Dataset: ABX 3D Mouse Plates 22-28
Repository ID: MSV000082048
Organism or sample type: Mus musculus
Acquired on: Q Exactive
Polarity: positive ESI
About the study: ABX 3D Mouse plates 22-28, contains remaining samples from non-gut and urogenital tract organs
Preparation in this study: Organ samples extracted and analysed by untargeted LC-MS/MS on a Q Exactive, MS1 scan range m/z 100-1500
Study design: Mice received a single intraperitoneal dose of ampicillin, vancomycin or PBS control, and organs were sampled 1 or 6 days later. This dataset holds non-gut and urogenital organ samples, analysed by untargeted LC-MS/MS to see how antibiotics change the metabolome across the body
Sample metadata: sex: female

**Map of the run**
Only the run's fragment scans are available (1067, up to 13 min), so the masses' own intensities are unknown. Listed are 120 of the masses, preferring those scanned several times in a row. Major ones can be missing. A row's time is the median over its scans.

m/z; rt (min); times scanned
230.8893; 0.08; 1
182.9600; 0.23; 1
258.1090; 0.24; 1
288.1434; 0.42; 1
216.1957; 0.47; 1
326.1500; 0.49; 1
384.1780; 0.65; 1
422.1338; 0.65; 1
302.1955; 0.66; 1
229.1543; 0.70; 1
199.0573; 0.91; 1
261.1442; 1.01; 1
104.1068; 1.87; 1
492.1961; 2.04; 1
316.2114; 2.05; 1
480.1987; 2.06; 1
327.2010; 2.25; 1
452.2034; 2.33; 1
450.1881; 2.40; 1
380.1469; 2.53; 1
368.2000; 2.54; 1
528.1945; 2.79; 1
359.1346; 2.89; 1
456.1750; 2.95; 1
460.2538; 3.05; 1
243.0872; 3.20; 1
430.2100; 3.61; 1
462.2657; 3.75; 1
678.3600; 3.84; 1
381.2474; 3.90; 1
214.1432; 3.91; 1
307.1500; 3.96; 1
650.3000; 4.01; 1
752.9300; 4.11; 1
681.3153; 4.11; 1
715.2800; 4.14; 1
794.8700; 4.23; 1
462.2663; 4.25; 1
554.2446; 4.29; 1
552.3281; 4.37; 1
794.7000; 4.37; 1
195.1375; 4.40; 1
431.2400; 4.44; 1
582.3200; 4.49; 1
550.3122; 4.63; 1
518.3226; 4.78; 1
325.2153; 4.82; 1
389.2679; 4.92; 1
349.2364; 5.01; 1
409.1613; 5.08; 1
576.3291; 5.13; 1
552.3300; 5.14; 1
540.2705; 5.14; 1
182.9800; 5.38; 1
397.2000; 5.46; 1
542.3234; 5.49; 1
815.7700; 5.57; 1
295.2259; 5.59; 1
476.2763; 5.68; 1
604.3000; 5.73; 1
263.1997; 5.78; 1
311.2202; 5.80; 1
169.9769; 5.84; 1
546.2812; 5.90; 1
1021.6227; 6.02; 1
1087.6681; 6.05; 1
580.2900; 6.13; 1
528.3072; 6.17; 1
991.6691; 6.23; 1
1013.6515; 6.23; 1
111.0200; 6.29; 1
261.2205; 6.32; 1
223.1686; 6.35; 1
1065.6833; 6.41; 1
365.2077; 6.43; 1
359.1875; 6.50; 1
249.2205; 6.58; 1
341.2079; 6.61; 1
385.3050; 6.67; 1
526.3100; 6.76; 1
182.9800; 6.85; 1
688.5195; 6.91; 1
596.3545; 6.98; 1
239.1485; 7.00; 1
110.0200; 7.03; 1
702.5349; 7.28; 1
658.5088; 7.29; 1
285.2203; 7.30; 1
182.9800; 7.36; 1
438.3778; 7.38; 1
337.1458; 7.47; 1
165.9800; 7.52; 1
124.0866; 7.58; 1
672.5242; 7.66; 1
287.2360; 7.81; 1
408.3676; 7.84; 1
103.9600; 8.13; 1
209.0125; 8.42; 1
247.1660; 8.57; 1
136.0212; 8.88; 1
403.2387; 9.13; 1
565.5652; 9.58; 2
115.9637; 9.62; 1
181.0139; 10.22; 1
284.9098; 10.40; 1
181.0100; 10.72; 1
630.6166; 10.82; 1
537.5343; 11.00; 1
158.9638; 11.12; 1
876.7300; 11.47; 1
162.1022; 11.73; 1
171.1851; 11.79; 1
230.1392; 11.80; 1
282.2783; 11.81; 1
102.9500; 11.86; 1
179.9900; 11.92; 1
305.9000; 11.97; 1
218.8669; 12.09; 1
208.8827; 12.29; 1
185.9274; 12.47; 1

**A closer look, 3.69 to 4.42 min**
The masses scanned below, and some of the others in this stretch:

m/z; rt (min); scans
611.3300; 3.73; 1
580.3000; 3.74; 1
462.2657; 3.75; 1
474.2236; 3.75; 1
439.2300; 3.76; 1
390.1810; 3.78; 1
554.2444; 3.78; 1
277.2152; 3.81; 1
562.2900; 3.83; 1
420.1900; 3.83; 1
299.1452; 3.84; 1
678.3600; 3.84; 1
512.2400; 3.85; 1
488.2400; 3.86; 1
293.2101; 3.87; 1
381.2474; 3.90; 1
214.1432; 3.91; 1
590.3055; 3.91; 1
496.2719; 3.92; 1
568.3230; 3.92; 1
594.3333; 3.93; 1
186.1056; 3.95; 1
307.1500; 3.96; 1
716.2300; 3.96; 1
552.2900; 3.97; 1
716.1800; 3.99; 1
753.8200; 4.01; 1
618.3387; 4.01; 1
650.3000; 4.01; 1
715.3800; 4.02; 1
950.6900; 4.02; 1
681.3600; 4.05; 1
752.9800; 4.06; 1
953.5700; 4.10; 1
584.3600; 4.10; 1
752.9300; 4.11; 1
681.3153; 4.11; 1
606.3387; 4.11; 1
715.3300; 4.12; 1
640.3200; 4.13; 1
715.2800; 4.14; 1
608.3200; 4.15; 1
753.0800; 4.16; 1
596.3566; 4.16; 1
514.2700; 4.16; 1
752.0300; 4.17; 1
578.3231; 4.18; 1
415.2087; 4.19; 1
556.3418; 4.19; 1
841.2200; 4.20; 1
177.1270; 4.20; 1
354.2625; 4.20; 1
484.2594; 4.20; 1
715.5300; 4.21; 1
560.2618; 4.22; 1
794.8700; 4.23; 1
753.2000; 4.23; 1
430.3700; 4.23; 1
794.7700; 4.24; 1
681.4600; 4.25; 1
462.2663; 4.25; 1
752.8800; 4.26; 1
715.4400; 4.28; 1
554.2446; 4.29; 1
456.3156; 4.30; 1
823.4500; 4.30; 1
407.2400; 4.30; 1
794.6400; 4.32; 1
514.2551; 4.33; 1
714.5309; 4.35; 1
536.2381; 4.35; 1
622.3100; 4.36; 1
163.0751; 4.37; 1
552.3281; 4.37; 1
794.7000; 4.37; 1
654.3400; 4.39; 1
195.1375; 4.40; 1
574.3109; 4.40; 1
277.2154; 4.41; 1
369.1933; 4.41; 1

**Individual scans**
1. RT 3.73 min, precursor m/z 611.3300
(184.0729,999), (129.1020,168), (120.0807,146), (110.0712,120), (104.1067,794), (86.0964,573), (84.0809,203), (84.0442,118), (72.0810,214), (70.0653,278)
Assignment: Small ions: 129.1020 C6H13N2O+, 120.0807 C8H10N+, 110.0712 C5H8N3+, 104.1067 C5H14NO+, 86.0964 C5H12N+, 84.0809 C5H10N+, 84.0442 C4H6NO+, 72.0810 C4H10N+, 70.0653 C4H8N+.

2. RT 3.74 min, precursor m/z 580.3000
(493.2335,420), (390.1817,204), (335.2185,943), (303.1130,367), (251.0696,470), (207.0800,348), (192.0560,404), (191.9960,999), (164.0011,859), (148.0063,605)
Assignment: Unknown.

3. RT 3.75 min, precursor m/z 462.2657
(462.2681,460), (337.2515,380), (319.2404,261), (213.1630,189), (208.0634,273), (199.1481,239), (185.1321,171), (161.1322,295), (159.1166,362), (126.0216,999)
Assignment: Tentative composition C26H40NO4S+. Estimated probability 0.64.
Fragment ions: m/z 126.0216 C2H8NO3S+; m/z 159.1166 C12H15+; m/z 161.1322 C12H17+; m/z 185.1321 C14H17+; m/z 199.1481 C15H19+; m/z 208.0634 C7H14NO4S+; m/z 213.1630 C16H21+; m/z 319.2404 C24H31+; m/z 337.2515 C24H33O+; m/z 462.2681 C26H40NO4S+ precursor

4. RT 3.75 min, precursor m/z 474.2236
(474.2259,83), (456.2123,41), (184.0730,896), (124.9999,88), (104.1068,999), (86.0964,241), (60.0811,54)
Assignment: Tentative composition C22H37NO8P+. Estimated probability 0.73.
Possible structures for C22H37NO8P [M+H]+ (probability): CCC=CC=CC(=O)OCC(COP(=O)(O)OCC[N+](C)(C)C)OC(=O)C=CC=CCC 0.36; not listed 0.64
Fragment ions: m/z 60.0811 C3H10N+; m/z 86.0964 C5H12N+; m/z 104.1068 C5H14NO+; m/z 124.9999 C2H6O4P+; m/z 184.0730 C5H15NO4P+; m/z 456.2123 C22H35NO7P+ loss of H2O; m/z 474.2259 C22H37NO8P+ precursor

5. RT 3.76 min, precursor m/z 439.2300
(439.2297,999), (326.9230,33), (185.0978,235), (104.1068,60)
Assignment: Tentative composition C21H36NaO8+. This scan alone may not settle the call.

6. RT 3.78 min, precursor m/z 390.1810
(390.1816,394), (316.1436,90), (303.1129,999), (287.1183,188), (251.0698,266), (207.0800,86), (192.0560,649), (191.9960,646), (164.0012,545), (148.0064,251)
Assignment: Ranked ion formulas (unconfirmed): C20H25FN3O4+, score 0.08.

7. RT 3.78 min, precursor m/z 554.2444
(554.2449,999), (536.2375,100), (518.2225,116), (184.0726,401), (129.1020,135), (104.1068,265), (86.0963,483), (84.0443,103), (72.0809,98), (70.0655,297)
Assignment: Neutral losses: 2 H2O to 518.2225. Small ions: 129.1020 C6H13N2O+, 104.1068 C5H14NO+, 86.0963 C5H12N+, 84.0443 C4H6NO+, 72.0809 C4H10N+, 70.0655 C4H8N+. Ranked ion formulas (unconfirmed): C24H36N5O10+, score 0.16.

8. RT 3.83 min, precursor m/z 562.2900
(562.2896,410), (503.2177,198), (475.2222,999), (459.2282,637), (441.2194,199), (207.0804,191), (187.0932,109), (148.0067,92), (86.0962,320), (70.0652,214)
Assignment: Neutral losses: C3H9N to 503.2177. Small ions: 86.0962 C5H12N+, 70.0652 C4H8N+.

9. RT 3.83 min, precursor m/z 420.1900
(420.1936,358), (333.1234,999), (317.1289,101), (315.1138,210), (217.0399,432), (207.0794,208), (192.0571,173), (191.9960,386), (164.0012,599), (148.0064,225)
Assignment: Ranked ion formulas (unconfirmed): C21H27FN3O5+, score 0.77. If right, neutral C21H26FN3O5, [M+H]+. If C21H27FN3O5+: assigned product ions: 333.1234 C17H18FN2O4+, 315.1138 C17H16FN2O3+, 207.0794 C15H11O+, 192.0571 C9H7FN3O+.

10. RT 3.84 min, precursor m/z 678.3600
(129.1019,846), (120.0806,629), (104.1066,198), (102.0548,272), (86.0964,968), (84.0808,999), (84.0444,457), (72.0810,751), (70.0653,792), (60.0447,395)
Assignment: Small ions: 129.1019 C6H13N2O+, 120.0806 C8H10N+, 104.1066 C5H14NO+, 102.0548 C4H8NO2+, 86.0964 C5H12N+, 84.0808 C5H10N+, 84.0444 C4H6NO+, 72.0810 C4H10N+, 70.0653 C4H8N+, 60.0447 C2H6NO+.

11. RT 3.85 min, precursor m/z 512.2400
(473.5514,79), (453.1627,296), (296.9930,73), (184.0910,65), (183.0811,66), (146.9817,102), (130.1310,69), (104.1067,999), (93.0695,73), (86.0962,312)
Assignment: Small ions: 104.1067 C5H14NO+, 93.0695 C7H9+, 86.0962 C5H12N+.

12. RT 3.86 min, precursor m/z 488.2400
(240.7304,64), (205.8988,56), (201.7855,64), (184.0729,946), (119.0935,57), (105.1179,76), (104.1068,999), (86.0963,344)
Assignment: Small ions: 104.1068 C5H14NO+, 86.0963 C5H12N+. Ranked ion formulas (unconfirmed): C23H39NO8P+, score 0.39.

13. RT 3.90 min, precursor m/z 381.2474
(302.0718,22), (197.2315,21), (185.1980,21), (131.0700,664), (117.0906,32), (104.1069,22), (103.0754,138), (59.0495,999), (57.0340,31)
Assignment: Likely formula C18H36O8 ([M+H]+, ion C18H37O8+). Estimated probability 0.96. Class: Organooxygen compounds.
Possible structures for C18H36O8 [M+H]+ (probability): CC(O)COC(C)COC(C)COC(C)COC(C)COC(C)C(=O)O (in silico) 0.18; CC(O)COC(C)COC(C)COC(C)C(=O)OC(C)COC(C)CO 0.05; CC(O)COC(C)COC(C)COC(C)COC(C)COCCC(=O)O 0.03; not listed 0.74
Fragment ions: m/z 59.0495 C3H7O+; m/z 103.0754 C5H11O2+; m/z 131.0700 C6H11O3+

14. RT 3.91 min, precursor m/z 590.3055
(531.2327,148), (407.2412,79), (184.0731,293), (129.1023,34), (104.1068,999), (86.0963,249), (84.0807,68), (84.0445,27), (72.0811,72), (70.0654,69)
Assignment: Tentative composition C28H49NO10P+. This scan alone may not settle the call. Estimated probability 0.53.
Fragment ions: m/z 70.0654 C4H8N+; m/z 72.0811 C4H10N+; m/z 84.0807 C5H10N+; m/z 86.0963 C5H12N+; m/z 104.1068 C5H14NO+; m/z 184.0731 C5H15NO4P+; m/z 407.2412 C23H35O6+; m/z 531.2327 C25H40O10P+ loss of C3H9N

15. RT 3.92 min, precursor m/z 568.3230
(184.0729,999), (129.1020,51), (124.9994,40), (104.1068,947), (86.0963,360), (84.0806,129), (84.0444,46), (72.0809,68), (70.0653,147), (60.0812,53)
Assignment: A weak lead: PC 18:1;O2, C26H50NO10P, [M+H]+. Estimated probability 0.82.
Fragment ions: m/z 60.0812 C3H10N+; m/z 70.0653 C4H8N+; m/z 72.0809 C4H10N+; m/z 84.0444 C4H6NO+; m/z 84.0806 C5H10N+; m/z 86.0963 C5H12N+; m/z 104.1068 C5H14NO+; m/z 184.0729 C5H15NO4P+

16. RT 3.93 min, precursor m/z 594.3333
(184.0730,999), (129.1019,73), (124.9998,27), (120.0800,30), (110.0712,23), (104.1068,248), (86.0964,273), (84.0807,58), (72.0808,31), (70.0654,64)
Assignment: Small ions: 129.1019 C6H13N2O+, 104.1068 C5H14NO+, 86.0964 C5H12N+, 84.0807 C5H10N+, 70.0654 C4H8N+.

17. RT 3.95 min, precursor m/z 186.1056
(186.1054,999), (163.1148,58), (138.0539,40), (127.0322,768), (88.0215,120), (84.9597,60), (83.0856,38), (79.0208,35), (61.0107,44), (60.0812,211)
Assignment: The ion is C8H16N3S+. May be an in-source fragment. Estimated probability 1.00.
Fragment ions: m/z 60.0812 C3H10N+; m/z 61.0107 C2H5S+; m/z 83.0856 C6H11+; m/z 88.0215 C3H6NS+ loss of C5H10N2; m/z 127.0322 C5H7N2S+ loss of C3H9N; m/z 186.1054 C8H16N3S+ precursor

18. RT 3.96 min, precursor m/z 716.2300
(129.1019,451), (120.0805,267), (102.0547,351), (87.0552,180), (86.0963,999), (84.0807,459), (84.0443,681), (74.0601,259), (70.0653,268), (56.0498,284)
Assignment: Small ions: 129.1019 C6H13N2O+, 120.0805 C8H10N+, 102.0547 C4H8NO2+, 87.0552 C3H7N2O+, 86.0963 C5H12N+, 84.0807 C5H10N+, 84.0443 C4H6NO+, 74.0601 C3H8NO+, 70.0653 C4H8N+, 56.0498 C3H6N+.

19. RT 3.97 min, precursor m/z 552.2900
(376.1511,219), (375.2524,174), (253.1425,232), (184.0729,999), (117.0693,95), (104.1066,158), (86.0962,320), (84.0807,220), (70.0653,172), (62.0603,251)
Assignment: Small ions: 117.0693 C9H9+, 104.1066 C5H14NO+, 86.0962 C5H12N+, 84.0807 C5H10N+, 70.0653 C4H8N+, 62.0603 C2H8NO+. Ranked ion formulas (unconfirmed): C27H42N3O9+, score 0.11; C25H47NO10P+, score 0.09.

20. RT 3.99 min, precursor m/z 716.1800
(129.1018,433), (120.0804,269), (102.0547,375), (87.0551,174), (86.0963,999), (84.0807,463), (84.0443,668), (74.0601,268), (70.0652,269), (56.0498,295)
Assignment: Small ions: 129.1018 C6H13N2O+, 120.0804 C8H10N+, 102.0547 C4H8NO2+, 87.0551 C3H7N2O+, 86.0963 C5H12N+, 84.0807 C5H10N+, 84.0443 C4H6NO+, 74.0601 C3H8NO+, 70.0652 C4H8N+, 56.0498 C3H6N+.

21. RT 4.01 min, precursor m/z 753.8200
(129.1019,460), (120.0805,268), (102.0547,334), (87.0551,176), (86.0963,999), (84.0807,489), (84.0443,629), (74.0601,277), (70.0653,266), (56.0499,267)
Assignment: Small ions: 129.1019 C6H13N2O+, 120.0805 C8H10N+, 102.0547 C4H8NO2+, 87.0551 C3H7N2O+, 86.0963 C5H12N+, 84.0807 C5H10N+, 84.0443 C4H6NO+, 74.0601 C3H8NO+, 70.0653 C4H8N+, 56.0499 C3H6N+.

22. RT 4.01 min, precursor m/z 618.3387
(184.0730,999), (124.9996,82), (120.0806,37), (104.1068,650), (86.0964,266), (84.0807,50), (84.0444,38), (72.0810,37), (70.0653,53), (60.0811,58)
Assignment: A weak lead: PC 22:4;O2, C30H52NO10P, [M+H]+. This scan alone may not settle the call. Estimated probability 0.54.
Fragment ions: m/z 60.0811 C3H10N+; m/z 70.0653 C4H8N+; m/z 84.0807 C5H10N+; m/z 86.0964 C5H12N+; m/z 104.1068 C5H14NO+; m/z 124.9996 C2H6O4P+; m/z 184.0730 C5H15NO4P+

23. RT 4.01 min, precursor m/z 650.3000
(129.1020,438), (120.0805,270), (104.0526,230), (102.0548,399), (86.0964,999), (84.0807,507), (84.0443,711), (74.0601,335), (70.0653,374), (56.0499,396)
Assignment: Small ions: 129.1020 C6H13N2O+, 120.0805 C8H10N+, 102.0548 C4H8NO2+, 86.0964 C5H12N+, 84.0807 C5H10N+, 84.0443 C4H6NO+, 74.0601 C3H8NO+, 70.0653 C4H8N+, 56.0499 C3H6N+.

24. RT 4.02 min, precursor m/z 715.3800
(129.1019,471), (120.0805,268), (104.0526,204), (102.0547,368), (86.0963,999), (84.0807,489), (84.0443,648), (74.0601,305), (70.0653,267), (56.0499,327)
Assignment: Small ions: 129.1019 C6H13N2O+, 120.0805 C8H10N+, 102.0547 C4H8NO2+, 86.0963 C5H12N+, 84.0807 C5H10N+, 84.0443 C4H6NO+, 74.0601 C3H8NO+, 70.0653 C4H8N+, 56.0499 C3H6N+.

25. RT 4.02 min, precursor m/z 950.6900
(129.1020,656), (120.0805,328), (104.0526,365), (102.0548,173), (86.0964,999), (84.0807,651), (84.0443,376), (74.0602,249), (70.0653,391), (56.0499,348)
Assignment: Small ions: 129.1020 C6H13N2O+, 120.0805 C8H10N+, 102.0548 C4H8NO2+, 86.0964 C5H12N+, 84.0807 C5H10N+, 84.0443 C4H6NO+, 74.0602 C3H8NO+, 70.0653 C4H8N+, 56.0499 C3H6N+.

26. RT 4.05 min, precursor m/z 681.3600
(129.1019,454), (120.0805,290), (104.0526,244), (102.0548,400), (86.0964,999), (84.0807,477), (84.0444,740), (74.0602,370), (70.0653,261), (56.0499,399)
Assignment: Small ions: 129.1019 C6H13N2O+, 120.0805 C8H10N+, 102.0548 C4H8NO2+, 86.0964 C5H12N+, 84.0807 C5H10N+, 84.0444 C4H6NO+, 74.0602 C3H8NO+, 70.0653 C4H8N+, 56.0499 C3H6N+.

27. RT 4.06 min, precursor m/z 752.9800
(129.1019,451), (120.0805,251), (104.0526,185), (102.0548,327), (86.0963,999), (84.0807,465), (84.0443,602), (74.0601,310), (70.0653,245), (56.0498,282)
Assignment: Small ions: 129.1019 C6H13N2O+, 120.0805 C8H10N+, 102.0548 C4H8NO2+, 86.0963 C5H12N+, 84.0807 C5H10N+, 84.0443 C4H6NO+, 74.0601 C3H8NO+, 70.0653 C4H8N+, 56.0498 C3H6N+.

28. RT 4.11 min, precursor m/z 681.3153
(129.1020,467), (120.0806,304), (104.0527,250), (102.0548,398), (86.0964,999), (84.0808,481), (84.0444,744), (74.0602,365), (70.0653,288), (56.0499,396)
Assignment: Small ions: 129.1020 C6H13N2O+, 120.0806 C8H10N+, 102.0548 C4H8NO2+, 86.0964 C5H12N+, 84.0808 C5H10N+, 84.0444 C4H6NO+, 74.0602 C3H8NO+, 70.0653 C4H8N+, 56.0499 C3H6N+.

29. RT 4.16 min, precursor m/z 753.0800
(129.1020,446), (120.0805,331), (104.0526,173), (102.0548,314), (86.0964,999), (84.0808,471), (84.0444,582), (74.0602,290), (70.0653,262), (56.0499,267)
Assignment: Ion C19H33N2O25S2+; neutral C19H32N2O25S2, RDBE 5; structure open.
Fragment ions: m/z 56.0499 C3H6N+; m/z 70.0653 C4H8N+; m/z 74.0602 C3H8NO+; m/z 84.0444 C4H6NO+; m/z 84.0808 C5H10N+; m/z 86.0964 C5H12N+; m/z 102.0548 C4H8NO2+; m/z 104.0526 C4H10NS+; m/z 120.0805 C8H10N+; m/z 129.1020 C6H13N2O+

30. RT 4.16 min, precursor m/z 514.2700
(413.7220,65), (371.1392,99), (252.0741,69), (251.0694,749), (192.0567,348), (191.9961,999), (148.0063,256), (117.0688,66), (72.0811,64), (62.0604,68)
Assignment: Small ions: 72.0811 C4H10N+, 62.0604 C2H8NO+. Ranked ion formulas (unconfirmed): C28H37FN3O5+, score 0.09.

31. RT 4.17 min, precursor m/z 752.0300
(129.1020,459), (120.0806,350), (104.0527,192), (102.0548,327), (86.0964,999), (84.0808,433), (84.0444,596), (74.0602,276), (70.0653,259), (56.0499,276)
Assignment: Small ions: 129.1020 C6H13N2O+, 120.0806 C8H10N+, 102.0548 C4H8NO2+, 86.0964 C5H12N+, 84.0808 C5H10N+, 84.0444 C4H6NO+, 74.0602 C3H8NO+, 70.0653 C4H8N+, 56.0499 C3H6N+.

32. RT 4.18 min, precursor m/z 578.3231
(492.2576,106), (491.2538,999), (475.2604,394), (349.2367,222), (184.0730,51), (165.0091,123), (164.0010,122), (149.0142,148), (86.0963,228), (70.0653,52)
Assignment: Small ions: 86.0963 C5H12N+, 70.0653 C4H8N+.

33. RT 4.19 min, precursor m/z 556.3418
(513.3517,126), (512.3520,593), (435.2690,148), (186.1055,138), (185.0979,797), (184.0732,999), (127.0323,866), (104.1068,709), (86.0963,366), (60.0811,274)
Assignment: Neutral losses: CO2 to 512.3520. Small ions: 104.1068 C5H14NO+, 86.0963 C5H12N+, 60.0811 C3H10N+.

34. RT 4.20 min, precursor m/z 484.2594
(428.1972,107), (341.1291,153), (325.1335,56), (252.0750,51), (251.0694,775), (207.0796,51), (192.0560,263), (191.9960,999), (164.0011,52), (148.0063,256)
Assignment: Neutral losses: C4H8 to 428.1972. Ranked ion formulas (unconfirmed): C25H39N3NaO3S+, score 0.09.

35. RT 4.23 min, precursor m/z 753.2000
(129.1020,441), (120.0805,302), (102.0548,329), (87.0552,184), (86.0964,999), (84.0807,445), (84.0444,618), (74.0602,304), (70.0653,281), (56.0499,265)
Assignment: Small ions: 129.1020 C6H13N2O+, 120.0805 C8H10N+, 102.0548 C4H8NO2+, 87.0552 C3H7N2O+, 86.0964 C5H12N+, 84.0807 C5H10N+, 84.0444 C4H6NO+, 74.0602 C3H8NO+, 70.0653 C4H8N+, 56.0499 C3H6N+.

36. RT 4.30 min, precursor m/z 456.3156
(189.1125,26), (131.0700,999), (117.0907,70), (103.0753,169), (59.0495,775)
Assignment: Likely formula C21H42O9 ([M+NH4]+, ion C21H46NO9+). Estimated probability 0.99. Class: Organooxygen compounds.
Possible structures for C21H42O9 [M+NH4]+ (probability): CC(O)COC(C)COC(C)COC(C)COC(C)COC(C)COC(C)C(=O)O (in silico) 0.15; CC(O)COC(C)COC(C)COC(C)COC(C)COC(C)COCCC(=O)O 0.05; not listed 0.80
Fragment ions: m/z 59.0495 C3H7O+; m/z 103.0753 C5H11O2+; m/z 117.0907 C6H13O2+; m/z 131.0700 C6H11O3+

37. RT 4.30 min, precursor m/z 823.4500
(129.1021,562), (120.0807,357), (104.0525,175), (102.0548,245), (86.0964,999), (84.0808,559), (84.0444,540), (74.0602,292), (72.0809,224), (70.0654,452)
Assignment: Small ions: 129.1021 C6H13N2O+, 120.0807 C8H10N+, 102.0548 C4H8NO2+, 86.0964 C5H12N+, 84.0808 C5H10N+, 84.0444 C4H6NO+, 74.0602 C3H8NO+, 72.0809 C4H10N+, 70.0654 C4H8N+.

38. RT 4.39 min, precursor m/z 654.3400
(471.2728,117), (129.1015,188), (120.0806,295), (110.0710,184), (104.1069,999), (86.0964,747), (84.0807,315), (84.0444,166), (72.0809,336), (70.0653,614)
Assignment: Small ions: 120.0806 C8H10N+, 110.0710 C5H8N3+, 104.1069 C5H14NO+, 86.0964 C5H12N+, 84.0807 C5H10N+, 84.0444 C4H6NO+, 72.0809 C4H10N+, 70.0653 C4H8N+.

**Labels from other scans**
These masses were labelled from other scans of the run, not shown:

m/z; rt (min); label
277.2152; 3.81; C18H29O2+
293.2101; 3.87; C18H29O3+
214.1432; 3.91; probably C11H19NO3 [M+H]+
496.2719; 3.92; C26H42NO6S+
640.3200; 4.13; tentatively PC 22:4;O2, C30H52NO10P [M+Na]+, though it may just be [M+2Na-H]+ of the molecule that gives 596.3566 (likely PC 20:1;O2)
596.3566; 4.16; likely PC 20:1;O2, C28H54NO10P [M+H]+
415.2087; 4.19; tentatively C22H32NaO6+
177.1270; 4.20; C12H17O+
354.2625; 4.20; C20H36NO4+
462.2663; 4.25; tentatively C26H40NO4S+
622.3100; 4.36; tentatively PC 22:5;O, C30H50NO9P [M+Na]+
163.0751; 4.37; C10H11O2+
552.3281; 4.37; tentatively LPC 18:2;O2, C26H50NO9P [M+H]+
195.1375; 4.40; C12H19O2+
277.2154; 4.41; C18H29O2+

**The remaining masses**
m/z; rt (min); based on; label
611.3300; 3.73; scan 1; unassigned
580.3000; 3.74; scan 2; unassigned
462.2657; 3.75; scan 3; tentatively C26H40NO4S+
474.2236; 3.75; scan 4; tentatively C22H37NO8P+
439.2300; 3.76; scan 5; tentatively C21H36NaO8+
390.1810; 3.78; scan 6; unassigned
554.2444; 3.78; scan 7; unassigned
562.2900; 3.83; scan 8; unassigned
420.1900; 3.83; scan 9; unassigned
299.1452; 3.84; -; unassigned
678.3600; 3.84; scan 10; unassigned
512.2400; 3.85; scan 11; unassigned
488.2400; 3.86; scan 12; unassigned
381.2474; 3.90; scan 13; probably C18H36O8 [M+H]+
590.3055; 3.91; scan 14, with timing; tentatively C28H49NO10P+, though it may just be [M+Na]+ of the molecule that gives 568.3230 (tentatively PC 18:1;O2)
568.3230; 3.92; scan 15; tentatively PC 18:1;O2, C26H50NO10P [M+H]+
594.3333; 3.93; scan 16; unassigned
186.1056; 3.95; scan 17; C8H16N3S+
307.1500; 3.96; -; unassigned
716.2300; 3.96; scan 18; unassigned
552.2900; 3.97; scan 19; unassigned
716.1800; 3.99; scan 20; unassigned
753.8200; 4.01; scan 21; unassigned
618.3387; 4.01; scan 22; tentatively PC 22:4;O2, C30H52NO10P [M+H]+
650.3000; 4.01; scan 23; unassigned
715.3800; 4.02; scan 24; unassigned
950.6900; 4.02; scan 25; unassigned
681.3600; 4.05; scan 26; unassigned
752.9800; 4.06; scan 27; unassigned
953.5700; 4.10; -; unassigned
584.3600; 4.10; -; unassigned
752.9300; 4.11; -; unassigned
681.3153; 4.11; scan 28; unassigned
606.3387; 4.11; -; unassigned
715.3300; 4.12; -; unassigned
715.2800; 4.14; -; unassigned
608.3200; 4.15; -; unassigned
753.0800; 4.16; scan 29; C19H33N2O25S2+
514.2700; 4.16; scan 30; unassigned
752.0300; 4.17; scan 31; unassigned
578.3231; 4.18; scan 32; unassigned
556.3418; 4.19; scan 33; unassigned
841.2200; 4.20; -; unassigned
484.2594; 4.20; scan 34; unassigned
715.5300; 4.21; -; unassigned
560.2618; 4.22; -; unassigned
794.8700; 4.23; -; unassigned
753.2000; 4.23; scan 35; unassigned
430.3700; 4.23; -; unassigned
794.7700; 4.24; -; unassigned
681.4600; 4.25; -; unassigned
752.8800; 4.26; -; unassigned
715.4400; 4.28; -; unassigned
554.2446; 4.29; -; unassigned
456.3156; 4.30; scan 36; probably C21H42O9 [M+NH4]+
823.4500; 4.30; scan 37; unassigned
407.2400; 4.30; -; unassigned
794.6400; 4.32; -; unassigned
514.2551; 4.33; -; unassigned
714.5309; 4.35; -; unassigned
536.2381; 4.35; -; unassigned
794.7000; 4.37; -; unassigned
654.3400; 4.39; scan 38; unassigned
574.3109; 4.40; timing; probably [M+Na]+ of the molecule that gives 552.3281 (tentatively LPC 18:2;O2)
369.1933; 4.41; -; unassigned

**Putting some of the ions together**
- At 4.37 min, 2 masses probably come from one molecule, tentatively LPC 18:2;O2 (C26H50NO9P): 552.3281 [M+H]+ and 574.3109 [M+Na]+.